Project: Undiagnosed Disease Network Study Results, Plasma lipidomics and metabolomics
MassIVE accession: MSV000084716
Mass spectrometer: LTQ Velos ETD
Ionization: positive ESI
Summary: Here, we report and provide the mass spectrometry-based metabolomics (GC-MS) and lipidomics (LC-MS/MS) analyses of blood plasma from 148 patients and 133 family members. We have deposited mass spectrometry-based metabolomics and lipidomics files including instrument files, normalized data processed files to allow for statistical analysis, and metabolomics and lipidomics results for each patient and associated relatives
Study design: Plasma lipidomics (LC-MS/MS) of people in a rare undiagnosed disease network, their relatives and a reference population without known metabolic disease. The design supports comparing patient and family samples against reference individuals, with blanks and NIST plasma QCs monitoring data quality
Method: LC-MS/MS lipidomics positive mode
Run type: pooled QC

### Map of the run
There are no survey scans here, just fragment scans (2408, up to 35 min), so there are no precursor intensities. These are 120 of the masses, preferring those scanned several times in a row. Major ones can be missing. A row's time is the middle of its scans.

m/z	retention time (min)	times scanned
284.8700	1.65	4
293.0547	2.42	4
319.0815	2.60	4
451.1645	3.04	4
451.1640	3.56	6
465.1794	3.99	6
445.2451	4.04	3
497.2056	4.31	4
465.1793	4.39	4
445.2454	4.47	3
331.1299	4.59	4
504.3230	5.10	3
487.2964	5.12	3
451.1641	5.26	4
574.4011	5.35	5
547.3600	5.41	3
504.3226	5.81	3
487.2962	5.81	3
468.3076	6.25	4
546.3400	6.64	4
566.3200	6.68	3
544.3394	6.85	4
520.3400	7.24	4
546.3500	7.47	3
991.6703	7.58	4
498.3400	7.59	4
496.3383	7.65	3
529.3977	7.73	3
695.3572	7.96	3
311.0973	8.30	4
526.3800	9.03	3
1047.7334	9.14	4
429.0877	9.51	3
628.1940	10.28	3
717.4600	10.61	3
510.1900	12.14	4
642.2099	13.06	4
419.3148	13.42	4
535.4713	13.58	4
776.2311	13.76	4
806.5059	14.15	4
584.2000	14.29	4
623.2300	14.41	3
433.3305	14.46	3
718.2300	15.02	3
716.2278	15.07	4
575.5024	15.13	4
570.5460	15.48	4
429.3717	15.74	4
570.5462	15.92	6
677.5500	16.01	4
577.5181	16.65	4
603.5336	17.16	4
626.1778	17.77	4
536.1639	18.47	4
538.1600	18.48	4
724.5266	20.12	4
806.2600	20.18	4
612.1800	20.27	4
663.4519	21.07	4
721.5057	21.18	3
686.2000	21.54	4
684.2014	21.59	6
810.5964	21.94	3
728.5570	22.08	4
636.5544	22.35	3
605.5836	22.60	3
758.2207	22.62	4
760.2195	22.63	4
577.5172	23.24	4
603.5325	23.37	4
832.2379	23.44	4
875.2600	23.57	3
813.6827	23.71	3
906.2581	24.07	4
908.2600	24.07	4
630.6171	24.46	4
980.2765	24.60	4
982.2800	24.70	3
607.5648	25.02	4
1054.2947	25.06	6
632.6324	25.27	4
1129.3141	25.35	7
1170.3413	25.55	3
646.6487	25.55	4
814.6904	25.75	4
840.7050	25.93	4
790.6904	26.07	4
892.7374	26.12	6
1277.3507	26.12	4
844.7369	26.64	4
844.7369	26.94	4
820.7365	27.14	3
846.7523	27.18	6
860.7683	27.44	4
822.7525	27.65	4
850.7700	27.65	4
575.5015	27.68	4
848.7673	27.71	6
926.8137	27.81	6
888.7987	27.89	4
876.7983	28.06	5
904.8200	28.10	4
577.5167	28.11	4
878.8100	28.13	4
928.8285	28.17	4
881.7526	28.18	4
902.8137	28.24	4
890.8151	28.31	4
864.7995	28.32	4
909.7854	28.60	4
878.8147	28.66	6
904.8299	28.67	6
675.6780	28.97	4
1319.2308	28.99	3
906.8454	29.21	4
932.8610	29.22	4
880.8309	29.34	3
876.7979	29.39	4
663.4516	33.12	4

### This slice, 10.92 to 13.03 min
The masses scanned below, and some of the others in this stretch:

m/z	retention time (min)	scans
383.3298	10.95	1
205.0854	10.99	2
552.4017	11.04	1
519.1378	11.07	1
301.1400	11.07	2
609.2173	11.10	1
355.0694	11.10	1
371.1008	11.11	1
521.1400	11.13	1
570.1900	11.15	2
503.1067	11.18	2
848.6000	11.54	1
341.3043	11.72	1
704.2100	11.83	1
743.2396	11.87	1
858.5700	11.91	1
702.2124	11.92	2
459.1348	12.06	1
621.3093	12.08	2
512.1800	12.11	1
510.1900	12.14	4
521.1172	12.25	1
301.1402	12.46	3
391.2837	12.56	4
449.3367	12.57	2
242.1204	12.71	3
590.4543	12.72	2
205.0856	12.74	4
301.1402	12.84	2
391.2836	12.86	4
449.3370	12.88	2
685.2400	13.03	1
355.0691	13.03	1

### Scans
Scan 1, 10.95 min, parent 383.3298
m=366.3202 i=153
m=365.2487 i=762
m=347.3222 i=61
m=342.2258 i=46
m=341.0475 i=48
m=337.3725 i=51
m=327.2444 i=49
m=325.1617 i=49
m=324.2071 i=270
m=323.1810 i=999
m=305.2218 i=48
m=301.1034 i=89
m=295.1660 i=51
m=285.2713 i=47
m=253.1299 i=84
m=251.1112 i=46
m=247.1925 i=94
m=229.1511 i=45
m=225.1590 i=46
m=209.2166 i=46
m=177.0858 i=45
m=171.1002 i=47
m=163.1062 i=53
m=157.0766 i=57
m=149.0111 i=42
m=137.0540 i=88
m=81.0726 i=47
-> Ion formula probably C27H43O+. This scan alone may not settle the call. Some main peaks are unassigned, so the spectrum may be mixed.

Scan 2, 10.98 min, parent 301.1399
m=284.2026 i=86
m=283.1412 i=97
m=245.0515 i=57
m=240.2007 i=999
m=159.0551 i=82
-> Ion formula probably C16H22NaO4+. This scan alone may not settle the call.

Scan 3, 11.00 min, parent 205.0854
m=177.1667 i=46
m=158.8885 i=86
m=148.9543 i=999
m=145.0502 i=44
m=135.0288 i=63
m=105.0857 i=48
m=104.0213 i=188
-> Ion formula probably C12H13O3+. This scan alone may not settle the call. Some main peaks are unassigned, so the spectrum may be mixed.

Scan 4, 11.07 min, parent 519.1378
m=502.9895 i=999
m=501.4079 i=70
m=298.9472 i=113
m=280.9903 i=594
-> Likely siloxane background ion. This scan alone may not settle the call. Confidence 0.93.

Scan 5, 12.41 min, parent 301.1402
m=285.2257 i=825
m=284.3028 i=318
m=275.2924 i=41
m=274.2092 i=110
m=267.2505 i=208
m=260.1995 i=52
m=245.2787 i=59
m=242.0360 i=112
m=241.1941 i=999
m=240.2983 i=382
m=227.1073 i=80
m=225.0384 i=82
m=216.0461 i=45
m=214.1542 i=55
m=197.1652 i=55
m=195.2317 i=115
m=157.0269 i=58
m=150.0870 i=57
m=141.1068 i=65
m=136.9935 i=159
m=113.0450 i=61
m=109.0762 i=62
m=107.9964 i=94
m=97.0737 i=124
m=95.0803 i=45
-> Ion formula probably C16H22NaO4+. This scan alone may not settle the call. Some main peaks are unassigned, so the spectrum may be mixed.

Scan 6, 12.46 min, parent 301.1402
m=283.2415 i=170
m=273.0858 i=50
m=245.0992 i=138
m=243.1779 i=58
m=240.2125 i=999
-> Ion formula probably C16H22NaO4+. This scan alone may not settle the call.

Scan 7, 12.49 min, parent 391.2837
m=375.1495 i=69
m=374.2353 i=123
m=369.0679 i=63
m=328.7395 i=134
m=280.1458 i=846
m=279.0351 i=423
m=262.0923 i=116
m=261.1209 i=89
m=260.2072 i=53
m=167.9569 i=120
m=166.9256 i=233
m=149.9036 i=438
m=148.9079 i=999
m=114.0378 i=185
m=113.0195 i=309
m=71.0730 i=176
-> Ion formula probably C24H39O4+. This scan alone may not settle the call. Some main peaks are unassigned, so the spectrum may be mixed.

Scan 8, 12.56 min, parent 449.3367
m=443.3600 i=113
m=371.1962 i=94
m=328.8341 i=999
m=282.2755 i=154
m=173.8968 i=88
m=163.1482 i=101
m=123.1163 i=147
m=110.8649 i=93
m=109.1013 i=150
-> Ion formula probably C26H45N2O4+. This scan alone may not settle the call.

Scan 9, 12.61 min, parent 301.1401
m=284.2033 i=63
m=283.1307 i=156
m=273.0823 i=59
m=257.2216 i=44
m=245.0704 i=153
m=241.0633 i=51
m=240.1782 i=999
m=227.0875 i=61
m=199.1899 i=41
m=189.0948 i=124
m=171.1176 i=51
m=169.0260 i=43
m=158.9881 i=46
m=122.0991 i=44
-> Ion formula probably C16H22NaO4+. This scan alone may not settle the call.

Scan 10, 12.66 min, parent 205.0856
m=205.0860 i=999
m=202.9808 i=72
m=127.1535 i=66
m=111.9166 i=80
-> Ion formula probably C12H13O3+.

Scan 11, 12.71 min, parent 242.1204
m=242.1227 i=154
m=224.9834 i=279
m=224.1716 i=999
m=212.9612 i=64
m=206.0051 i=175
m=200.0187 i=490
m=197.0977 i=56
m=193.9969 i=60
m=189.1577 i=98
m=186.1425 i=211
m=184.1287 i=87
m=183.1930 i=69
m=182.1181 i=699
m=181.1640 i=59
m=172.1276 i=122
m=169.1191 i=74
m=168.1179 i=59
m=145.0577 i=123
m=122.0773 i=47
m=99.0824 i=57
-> Ion formula probably C12H20NO2S+. This scan alone may not settle the call. Some main peaks are unassigned, so the spectrum may be mixed.

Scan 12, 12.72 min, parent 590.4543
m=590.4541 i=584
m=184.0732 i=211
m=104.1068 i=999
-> Tentatively the lipid LPC O-24:2 (C32H64NO6P, [M+H]+). Confidence 0.67.
Fragment ions:
  m/z 104.1068 C5H14NO+
  m/z 184.0732 C5H15NO4P+
  m/z 590.4541 C32H65NO6P+ (precursor)

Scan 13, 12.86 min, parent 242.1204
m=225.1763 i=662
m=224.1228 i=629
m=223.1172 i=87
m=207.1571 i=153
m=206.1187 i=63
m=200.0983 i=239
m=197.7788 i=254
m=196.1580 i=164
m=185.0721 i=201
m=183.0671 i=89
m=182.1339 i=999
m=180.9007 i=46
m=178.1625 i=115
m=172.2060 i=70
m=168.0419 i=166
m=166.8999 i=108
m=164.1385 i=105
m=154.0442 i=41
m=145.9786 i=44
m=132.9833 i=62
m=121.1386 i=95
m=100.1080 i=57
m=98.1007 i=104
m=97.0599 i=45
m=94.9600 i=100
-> Ion formula probably C12H20NO2S+. This scan alone may not settle the call. Some main peaks are unassigned, so the spectrum may be mixed.

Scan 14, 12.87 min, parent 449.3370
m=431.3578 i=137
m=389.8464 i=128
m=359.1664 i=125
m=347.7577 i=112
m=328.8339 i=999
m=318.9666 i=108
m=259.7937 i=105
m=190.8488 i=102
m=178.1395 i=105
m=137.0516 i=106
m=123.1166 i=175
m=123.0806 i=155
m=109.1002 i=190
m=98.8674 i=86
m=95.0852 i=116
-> Ion formula probably C26H45N2O4+. This scan alone may not settle the call.

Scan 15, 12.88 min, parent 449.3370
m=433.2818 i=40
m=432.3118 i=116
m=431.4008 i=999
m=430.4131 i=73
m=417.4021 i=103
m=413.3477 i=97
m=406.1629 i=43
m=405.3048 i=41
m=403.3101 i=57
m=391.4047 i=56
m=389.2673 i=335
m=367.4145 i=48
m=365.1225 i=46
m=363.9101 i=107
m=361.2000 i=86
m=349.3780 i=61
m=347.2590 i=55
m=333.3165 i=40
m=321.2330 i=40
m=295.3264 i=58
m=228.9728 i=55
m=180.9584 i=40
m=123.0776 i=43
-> Ion formula probably C26H45N2O4+. This scan alone may not settle the call. Some main peaks are unassigned, so the spectrum may be mixed.

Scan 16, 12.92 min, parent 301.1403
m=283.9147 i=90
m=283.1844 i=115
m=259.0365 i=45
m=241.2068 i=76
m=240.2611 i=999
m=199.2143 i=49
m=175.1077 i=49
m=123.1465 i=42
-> Ion formula C16H22NaO4+; adduct and structure open. Another ion of the same compound would help confirm this.

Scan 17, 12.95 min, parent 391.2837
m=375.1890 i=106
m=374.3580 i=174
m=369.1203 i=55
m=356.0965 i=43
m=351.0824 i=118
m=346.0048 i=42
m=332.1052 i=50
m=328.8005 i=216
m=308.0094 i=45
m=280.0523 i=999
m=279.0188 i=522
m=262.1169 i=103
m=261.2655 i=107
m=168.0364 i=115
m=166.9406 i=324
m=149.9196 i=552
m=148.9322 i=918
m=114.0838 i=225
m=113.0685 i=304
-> Ion formula probably C24H39O4+. This scan alone may not settle the call. Some main peaks are unassigned, so the spectrum may be mixed.

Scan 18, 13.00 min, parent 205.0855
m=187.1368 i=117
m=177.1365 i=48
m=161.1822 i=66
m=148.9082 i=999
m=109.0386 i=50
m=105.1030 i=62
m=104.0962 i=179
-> Ion formula probably C12H13O3+. This scan alone may not settle the call. Some main peaks are unassigned, so the spectrum may be mixed.

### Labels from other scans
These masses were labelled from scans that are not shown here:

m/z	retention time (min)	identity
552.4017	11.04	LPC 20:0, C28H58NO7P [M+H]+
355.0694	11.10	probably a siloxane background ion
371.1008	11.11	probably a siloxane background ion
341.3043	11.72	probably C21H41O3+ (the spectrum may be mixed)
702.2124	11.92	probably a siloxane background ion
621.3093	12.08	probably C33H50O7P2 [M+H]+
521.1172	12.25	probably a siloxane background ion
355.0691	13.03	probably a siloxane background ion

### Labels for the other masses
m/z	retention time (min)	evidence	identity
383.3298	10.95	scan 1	tentatively C27H43O+ (the spectrum may be mixed)
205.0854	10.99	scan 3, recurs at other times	tentatively C12H13O3+ (the spectrum may be mixed) (perhaps background, or a peak's tail)
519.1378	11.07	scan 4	probably a siloxane background ion
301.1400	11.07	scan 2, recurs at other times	tentatively C16H22NaO4+ (perhaps background, or a peak's tail)
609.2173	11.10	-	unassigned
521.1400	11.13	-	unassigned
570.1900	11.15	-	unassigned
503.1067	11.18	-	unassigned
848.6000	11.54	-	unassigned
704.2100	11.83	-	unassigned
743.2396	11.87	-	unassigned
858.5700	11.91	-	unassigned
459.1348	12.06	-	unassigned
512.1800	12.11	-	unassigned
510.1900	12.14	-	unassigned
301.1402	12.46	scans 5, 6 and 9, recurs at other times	tentatively C16H22NaO4+ (the spectrum may be mixed) (perhaps background, or a peak's tail)
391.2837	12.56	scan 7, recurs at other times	tentatively C24H39O4+ (the spectrum may be mixed) (perhaps background, or a peak's tail)
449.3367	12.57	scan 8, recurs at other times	tentatively C26H45N2O4+ (perhaps background, or a peak's tail)
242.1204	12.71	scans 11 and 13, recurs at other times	tentatively C12H20NO2S+ (the spectrum may be mixed) (perhaps background, or a peak's tail)
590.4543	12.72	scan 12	tentatively LPC O-24:2, C32H64NO6P [M+H]+
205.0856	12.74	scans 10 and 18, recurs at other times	tentatively C12H13O3+ (perhaps background, or a peak's tail)
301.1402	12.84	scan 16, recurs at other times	probably C16H22NaO4+ (perhaps background, or a peak's tail)
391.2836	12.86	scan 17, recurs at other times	tentatively C24H39O4+ (the spectrum may be mixed) (perhaps background, or a peak's tail)
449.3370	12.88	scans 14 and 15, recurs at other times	tentatively C26H45N2O4+ (perhaps background, or a peak's tail)
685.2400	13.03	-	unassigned